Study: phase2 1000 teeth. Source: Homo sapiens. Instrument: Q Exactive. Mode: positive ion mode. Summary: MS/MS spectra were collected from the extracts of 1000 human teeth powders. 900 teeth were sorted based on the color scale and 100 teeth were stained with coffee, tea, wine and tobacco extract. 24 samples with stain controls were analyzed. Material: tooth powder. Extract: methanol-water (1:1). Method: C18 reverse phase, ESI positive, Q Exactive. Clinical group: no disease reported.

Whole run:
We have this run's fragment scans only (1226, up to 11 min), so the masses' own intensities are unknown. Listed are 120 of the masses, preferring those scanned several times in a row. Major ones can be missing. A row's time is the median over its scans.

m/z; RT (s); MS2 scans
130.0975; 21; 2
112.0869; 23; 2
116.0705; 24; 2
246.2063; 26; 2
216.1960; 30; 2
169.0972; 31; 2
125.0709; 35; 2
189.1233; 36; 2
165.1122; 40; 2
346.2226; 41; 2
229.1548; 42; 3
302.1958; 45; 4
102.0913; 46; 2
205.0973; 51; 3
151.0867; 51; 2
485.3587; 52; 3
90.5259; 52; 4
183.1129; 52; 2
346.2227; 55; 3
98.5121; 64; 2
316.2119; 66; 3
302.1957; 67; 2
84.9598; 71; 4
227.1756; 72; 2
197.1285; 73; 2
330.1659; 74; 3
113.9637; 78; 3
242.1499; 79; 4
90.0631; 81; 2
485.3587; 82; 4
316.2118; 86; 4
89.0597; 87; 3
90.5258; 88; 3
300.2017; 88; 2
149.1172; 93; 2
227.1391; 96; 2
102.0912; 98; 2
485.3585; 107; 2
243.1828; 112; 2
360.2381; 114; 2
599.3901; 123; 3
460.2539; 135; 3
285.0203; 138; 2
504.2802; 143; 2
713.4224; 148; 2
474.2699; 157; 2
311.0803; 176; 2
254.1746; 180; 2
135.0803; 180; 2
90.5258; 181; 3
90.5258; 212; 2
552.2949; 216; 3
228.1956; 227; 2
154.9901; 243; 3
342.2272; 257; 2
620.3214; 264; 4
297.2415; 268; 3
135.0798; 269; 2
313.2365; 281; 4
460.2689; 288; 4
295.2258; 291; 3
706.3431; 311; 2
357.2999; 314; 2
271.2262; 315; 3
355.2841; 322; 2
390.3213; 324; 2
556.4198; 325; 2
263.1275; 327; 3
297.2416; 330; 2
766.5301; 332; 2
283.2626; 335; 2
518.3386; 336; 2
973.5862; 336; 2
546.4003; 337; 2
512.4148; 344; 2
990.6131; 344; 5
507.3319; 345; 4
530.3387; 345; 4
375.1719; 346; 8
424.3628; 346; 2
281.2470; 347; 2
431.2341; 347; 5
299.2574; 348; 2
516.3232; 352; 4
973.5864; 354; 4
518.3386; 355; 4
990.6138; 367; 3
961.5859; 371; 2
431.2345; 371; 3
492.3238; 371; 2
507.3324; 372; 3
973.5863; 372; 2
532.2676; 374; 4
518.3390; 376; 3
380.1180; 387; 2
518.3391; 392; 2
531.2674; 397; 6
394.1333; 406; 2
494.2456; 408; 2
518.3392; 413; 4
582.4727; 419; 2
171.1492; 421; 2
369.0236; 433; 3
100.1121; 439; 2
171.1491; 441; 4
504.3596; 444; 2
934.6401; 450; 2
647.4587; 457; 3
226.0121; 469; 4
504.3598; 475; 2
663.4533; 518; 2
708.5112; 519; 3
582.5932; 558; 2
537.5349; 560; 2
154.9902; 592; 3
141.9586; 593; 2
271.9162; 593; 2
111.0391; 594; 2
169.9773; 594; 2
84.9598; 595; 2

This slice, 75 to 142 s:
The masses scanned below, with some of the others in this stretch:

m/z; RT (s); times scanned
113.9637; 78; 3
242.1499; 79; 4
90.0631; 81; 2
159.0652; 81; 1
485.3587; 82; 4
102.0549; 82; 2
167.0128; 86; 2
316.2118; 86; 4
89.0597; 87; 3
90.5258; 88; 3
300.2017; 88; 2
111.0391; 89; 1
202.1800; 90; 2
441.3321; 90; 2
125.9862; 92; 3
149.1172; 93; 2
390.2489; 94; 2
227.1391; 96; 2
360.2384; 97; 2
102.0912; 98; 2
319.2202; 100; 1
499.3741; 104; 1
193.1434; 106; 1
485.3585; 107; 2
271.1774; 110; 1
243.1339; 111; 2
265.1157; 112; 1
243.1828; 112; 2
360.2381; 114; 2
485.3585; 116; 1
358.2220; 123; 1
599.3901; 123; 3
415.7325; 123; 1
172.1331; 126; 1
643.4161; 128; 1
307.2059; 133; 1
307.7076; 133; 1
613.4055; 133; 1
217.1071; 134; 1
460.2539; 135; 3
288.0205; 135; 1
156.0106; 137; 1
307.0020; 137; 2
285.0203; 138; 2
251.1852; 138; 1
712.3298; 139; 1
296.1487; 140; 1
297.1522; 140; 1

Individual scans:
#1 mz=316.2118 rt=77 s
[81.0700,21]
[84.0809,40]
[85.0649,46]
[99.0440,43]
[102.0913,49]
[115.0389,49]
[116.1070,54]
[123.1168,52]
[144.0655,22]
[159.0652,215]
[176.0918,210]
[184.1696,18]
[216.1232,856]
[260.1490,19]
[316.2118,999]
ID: Tentatively COC(=O)CCC(=O)OCCN1C(C)(C)CC(O)CC1(C)C (C16H29NO5, [M+H]+). Confidence 0.66.
Fragment ions:
  84.0809 C5H10N+
  85.0649 C5H9O+
  99.0440 C5H7O2+
  102.0913 C5H12NO+
  115.0389 C5H7O3+
  116.1070 C6H14NO+
  123.1168 C9H15+
  159.0652 C7H11O4+
  176.0918 C7H14NO4+
  216.1232 C10H18NO4+
  316.2118 precursor
Structure candidates for C16H29NO5 [M+H]+, most likely first:
  0.66 COC(=O)CCC(=O)OCCN1C(C)(C)CC(O)CC1(C)C
  0.06 C=C(CC(=O)OC)OOCCN1C(C)(C)CC(O)CC1(C)C
  0.03 COC(=O)CCC(=O)OCCN1C(C)(C)CCC(O)C1(C)C
  0.25 none of these

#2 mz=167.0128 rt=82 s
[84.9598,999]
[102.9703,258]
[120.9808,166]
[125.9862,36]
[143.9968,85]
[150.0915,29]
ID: Likely inorganic or metal-containing ion. Confidence 0.80.

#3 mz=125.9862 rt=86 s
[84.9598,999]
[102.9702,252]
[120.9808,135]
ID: Likely calcium adduct ion: CaC3H4NO2+. Confidence 0.65.

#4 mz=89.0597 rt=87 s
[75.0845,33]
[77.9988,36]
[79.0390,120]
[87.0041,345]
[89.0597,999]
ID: Composition C4H9O2+; not identified further. This scan alone may not settle the call.

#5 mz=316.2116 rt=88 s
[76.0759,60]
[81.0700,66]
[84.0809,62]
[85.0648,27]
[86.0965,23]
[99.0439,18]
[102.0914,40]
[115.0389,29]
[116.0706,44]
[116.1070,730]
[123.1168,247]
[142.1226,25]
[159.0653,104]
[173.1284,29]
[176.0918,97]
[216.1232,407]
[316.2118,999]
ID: Tentatively COC(=O)CCC(=O)OCCN1C(C)(C)CC(O)CC1(C)C (C16H29NO5, [M+H]+). Confidence 0.67.
Fragment ions:
  76.0759 C3H10NO+
  81.0700 C6H9+
  84.0809 C5H10N+
  102.0914 C5H12NO+
  116.0706 C5H10NO2+
  116.1070 C6H14NO+
  123.1168 C9H15+
  159.0653 C7H11O4+
  176.0918 C7H14NO4+
  216.1232 C10H18NO4+
  316.2118 precursor
Structure candidates for C16H29NO5 [M+H]+, most likely first:
  0.67 COC(=O)CCC(=O)OCCN1C(C)(C)CC(O)CC1(C)C
  0.07 C=C(CC(=O)OC)OOCCN1C(C)(C)CC(O)CC1(C)C
  0.03 COC(=O)CCC(=O)OCCN1C(C)(C)CCC(O)C1(C)C
  0.23 none of these

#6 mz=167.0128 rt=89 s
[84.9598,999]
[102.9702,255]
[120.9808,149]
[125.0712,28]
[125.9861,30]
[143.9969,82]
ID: Likely inorganic or metal-containing ion. Confidence 0.80.

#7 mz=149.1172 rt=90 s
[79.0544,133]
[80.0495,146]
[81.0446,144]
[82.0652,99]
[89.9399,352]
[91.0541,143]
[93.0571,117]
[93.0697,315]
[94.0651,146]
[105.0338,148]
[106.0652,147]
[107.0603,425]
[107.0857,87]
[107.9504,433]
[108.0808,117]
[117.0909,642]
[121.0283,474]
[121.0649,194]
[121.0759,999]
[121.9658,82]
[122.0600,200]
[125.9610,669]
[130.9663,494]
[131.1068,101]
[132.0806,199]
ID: Ion formula probably C7H17O3+. This scan alone may not settle the call.

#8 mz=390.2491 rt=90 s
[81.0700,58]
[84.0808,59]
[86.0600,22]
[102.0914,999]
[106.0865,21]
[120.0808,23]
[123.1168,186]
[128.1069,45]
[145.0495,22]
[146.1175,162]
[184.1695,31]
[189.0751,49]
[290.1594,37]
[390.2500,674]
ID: C19H36NO7+; most likely C19H35NO7 as [M+H]+. No structure assigned. Confidence 0.70.
Fragment ions:
  81.0700 C6H9+
  84.0808 C5H10N+
  102.0914 C5H12NO+
  123.1168 C9H15+
  128.1069 C7H14NO+
  146.1175 C7H16NO2+
  189.0751 C8H13O5+
  390.2500 precursor

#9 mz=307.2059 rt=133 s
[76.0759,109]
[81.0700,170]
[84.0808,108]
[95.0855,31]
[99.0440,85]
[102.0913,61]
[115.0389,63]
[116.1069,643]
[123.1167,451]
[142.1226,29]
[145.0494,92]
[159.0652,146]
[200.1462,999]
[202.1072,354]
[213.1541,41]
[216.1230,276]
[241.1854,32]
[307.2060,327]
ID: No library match. No formula scored well. Low-mass fragments fit 123.1167 C9H15+, 116.1069 C6H14NO+, 102.0913 C5H12NO+, 99.0440 C5H7O2+, 84.0808 C5H10N+, 81.0700 C6H9+, 76.0759 C3H10NO+.

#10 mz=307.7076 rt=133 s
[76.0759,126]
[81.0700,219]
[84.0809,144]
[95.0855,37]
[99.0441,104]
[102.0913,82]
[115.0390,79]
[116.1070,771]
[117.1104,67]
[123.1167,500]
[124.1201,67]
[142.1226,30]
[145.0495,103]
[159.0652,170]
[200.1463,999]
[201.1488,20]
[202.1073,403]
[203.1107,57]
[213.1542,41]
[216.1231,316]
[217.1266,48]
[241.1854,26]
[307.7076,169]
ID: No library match. No formula scored well. Low-mass fragments fit 99.0441 C5H7O2+, 84.0809 C5H10N+, 81.0700 C6H9+, 76.0759 C3H10NO+.

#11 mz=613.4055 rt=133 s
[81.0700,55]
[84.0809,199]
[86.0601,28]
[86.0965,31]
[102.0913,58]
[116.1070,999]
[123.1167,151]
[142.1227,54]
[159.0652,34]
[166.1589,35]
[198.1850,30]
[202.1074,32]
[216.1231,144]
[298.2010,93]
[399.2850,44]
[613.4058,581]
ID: C32H57N2O9+; most likely C32H56N2O9 as [M+H]+. No structure assigned. Confidence 0.77.
Fragment ions:
  81.0700 C6H9+
  84.0809 C5H10N+
  102.0913 C5H12NO+
  116.1070 C6H14NO+
  123.1167 C9H15+
  142.1227 C8H16NO+
  216.1231 C10H18NO4+
  298.2010 C16H28NO4+
  399.2850 C21H39N2O5+
  613.4058 precursor

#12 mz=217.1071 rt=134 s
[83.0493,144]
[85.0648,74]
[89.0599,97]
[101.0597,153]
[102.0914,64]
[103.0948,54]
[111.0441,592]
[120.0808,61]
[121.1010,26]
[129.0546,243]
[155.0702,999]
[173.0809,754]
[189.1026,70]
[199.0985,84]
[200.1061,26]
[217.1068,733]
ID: Tentatively Lactone G (AA-DEG), O=C1CCCCC(=O)OCCOCCO1 (C10H16O5, [M+H]+). Confidence 0.61.
Fragment ions:
  83.0493 C5H7O+
  85.0648 C5H9O+
  89.0599 C4H9O2+
  101.0597 C5H9O2+
  111.0441 C6H7O2+
  129.0546 C6H9O3+ loss of C4H8O2
  155.0702 C8H11O3+ loss of C2H6O2
  173.0809 C8H13O4+ loss of C2H4O
  217.1068 precursor
Structure candidates for C10H16O5 [M+H]+, most likely first:
  0.61 Lactone G (AA-DEG), O=C1CCCCC(=O)OCCOCCO1
  0.39 none of these

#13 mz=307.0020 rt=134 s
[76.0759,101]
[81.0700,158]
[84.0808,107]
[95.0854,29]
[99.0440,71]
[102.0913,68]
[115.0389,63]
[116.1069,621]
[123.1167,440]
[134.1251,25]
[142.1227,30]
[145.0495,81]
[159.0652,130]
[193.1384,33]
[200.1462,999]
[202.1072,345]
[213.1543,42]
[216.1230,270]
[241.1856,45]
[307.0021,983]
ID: Composition C10H9ClN4NaO2S+; not identified further. Another ion of the same compound would help confirm this. Some main peaks are unassigned, so the spectrum may be mixed.

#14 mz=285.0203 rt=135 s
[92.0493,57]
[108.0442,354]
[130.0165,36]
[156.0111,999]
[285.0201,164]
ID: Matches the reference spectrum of Sulfachloropyridazine. Formula C10H9ClN4O2S, ion [M+H]+, structure Nc1ccc(S(=O)(=O)Nc2ccc(Cl)nn2)cc1. Stereochemistry is not determined. (Benzene and substituted derivatives).
Fragment ions:
  92.0493 C6H6N+
  108.0442 C6H6NO+
  130.0165 C4H5ClN3+
  156.0111 C6H6NO2S+
  285.0201 precursor

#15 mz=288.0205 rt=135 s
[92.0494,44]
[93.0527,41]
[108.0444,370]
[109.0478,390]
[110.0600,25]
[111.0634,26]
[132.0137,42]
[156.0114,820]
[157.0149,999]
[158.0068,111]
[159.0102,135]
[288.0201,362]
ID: Tentatively Cc1onc(NS(=O)(=O)c2ccc(N)cc2)c1Cl (C10H10ClN3O3S, [M+H]+). Confidence 0.65.
Fragment ions:
  92.0494 C6H6N+
  108.0444 C6H6NO+
  156.0114 C6H6NO2S+
  159.0102 C6H7O3S+
  288.0201 precursor
Structure candidates for C10H10ClN3O3S [M+H]+, most likely first:
  0.65 Cc1onc(NS(=O)(=O)c2ccc(N)cc2)c1Cl
  0.35 none of these

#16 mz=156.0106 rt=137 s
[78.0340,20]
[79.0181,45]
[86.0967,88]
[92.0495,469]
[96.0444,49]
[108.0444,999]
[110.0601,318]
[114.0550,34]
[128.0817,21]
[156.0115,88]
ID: C6H6NO2S+; most likely C6H5NO2S as [M+H]+. No structure assigned. Confidence 0.85.
Fragment ions:
  79.0181 C5H3O+ loss of CH3NOS
  92.0495 C6H6N+ loss of O2S
  96.0444 C5H6NO+ loss of COS
  108.0444 C6H6NO+ loss of OS
  156.0115 precursor

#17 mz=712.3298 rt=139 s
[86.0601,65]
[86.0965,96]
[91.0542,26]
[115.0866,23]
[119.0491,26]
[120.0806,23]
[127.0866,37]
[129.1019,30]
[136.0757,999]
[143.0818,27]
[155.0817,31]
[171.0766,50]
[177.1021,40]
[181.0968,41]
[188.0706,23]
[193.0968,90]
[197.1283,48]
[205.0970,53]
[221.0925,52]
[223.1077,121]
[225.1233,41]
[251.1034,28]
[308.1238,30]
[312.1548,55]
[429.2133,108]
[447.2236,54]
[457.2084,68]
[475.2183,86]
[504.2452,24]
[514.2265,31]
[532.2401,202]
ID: C34H46N7O10+; most likely C34H45N7O10 as [M+H]+. No structure assigned. Confidence 0.88.
Fragment ions:
  86.0601 C4H8NO+
  86.0965 C5H12N+
  136.0757 C8H10NO+
  171.0766 C7H11N2O3+
  177.1021 C10H13N2O+
  181.0968 C9H13N2O2+
  193.0968 C10H13N2O2+
  197.1283 C10H17N2O2+
  205.0970 C11H13N2O2+
  221.0925 C11H13N2O3+
  223.1077 C11H15N2O3+
  225.1233 C11H17N2O3+
  312.1548 C14H22N3O5+
  475.2183 C23H31N4O7+
  532.2401 C25H34N5O8+
Structure candidates for C34H45N7O10 [M+H]+, most likely first:
  0.11 CC(C)CC(NC(=O)C1CCC(=O)N1)C(=O)NC(CO)C(=O)NC(Cc1ccc(O)cc1)C(=O)NCC(=O)NC(Cc1ccc(O)cc1)C(N)=O (in silico)
  0.03 CCC(C)C(NC(=O)C1CCC(=O)N1)C(=O)NC(CO)C(=O)NC(Cc1ccc(O)cc1)C(=O)NCC(=O)NC(Cc1ccc(O)cc1)C(N)=O (in silico)
  0.86 none of these

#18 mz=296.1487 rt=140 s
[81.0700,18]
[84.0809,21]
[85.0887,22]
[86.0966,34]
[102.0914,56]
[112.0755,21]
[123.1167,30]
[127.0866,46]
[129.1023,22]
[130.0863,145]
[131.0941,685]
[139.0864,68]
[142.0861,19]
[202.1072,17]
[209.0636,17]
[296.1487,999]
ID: Ion formula probably C15H22NO5+. This scan alone may not settle the call. Confidence 0.69.
Fragment ions:
  86.0966 C5H12N+
  102.0914 C5H12NO+
  123.1167 C9H15+
  130.0863 C6H12NO2+
  296.1487 precursor

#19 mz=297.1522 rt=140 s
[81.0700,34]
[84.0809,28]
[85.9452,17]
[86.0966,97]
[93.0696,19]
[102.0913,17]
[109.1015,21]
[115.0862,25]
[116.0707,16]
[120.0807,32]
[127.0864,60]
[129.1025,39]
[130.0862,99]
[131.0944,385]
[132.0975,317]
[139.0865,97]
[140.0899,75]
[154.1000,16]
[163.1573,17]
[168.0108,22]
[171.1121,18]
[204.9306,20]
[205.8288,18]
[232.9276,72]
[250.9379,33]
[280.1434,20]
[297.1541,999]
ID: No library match. No formula scored well. Low-mass fragments fit 130.0862 C6H12NO2+, 129.1025 C6H13N2O+, 115.0862 C5H11N2O+, 109.1015 C8H13+, 86.0966 C5H12N+, 84.0809 C5H10N+, 81.0700 C6H9+.

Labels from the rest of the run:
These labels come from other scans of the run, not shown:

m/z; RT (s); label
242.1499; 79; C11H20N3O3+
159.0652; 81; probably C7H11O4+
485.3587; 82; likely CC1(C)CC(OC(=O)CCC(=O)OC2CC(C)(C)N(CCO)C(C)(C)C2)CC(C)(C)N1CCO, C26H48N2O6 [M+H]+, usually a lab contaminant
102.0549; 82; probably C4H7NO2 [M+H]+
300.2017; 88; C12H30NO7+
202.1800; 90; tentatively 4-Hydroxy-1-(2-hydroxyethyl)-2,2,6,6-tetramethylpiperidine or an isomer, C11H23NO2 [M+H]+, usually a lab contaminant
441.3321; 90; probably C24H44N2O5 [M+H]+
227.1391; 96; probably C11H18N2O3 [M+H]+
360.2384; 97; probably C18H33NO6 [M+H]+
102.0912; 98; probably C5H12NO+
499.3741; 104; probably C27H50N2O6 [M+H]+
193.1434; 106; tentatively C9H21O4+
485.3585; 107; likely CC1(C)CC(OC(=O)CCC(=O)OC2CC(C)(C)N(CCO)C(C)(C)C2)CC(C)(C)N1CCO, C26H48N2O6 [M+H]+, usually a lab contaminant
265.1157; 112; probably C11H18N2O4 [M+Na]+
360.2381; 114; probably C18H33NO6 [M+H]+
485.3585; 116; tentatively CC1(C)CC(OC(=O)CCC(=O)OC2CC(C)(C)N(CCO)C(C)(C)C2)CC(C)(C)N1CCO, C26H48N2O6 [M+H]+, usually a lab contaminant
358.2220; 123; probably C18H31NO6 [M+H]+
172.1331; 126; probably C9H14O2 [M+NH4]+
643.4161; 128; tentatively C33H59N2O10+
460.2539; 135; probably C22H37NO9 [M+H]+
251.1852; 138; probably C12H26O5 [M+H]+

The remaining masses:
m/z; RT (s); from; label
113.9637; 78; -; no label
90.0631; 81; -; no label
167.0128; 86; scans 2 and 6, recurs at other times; probably an inorganic or metal-containing ion (perhaps background, or a peak's tail)
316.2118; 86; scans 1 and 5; tentatively COC(=O)CCC(=O)OCCN1C(C)(C)CC(O)CC1(C)C, C16H29NO5 [M+H]+, usually a lab contaminant
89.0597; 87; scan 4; probably C4H9O2+
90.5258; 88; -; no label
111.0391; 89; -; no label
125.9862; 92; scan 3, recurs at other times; probably a calcium adduct ion (perhaps background, or a peak's tail)
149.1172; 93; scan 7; tentatively C7H17O3+
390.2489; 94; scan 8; probably C19H35NO7 [M+H]+
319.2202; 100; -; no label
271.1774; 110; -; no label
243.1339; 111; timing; probably [M+H]+ of the molecule that gives 265.1157 (C11H18N2O4)
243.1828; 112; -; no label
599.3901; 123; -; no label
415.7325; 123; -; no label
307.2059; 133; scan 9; no label
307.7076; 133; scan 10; no label
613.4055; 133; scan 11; probably C32H56N2O9 [M+H]+
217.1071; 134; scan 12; tentatively Lactone G (AA-DEG), C10H16O5 [M+H]+, usually a lab contaminant
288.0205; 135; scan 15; tentatively Cc1onc(NS(=O)(=O)c2ccc(N)cc2)c1Cl, C10H10ClN3O3S [M+H]+, often an added standard
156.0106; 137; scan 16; probably C6H5NO2S [M+H]+
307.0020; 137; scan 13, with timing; probably [M+Na]+ of the molecule that gives 285.0203 (putatively Sulfachloropyridazine), often an added standard
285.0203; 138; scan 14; putatively Sulfachloropyridazine, C10H9ClN4O2S [M+H]+, often an added standard
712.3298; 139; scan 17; probably C34H45N7O10 [M+H]+
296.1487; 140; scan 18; tentatively C15H22NO5+
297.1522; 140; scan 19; no label

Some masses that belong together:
- At 112 s, 2 masses probably come from one molecule, C11H18N2O4: 265.1157 [M+Na]+ and 243.1339 [M+H]+.
- At 138 s, 2 masses probably come from one molecule, putatively Sulfachloropyridazine (C10H9ClN4O2S), often an added standard: 285.0203 [M+H]+ and 307.0020 [M+Na]+.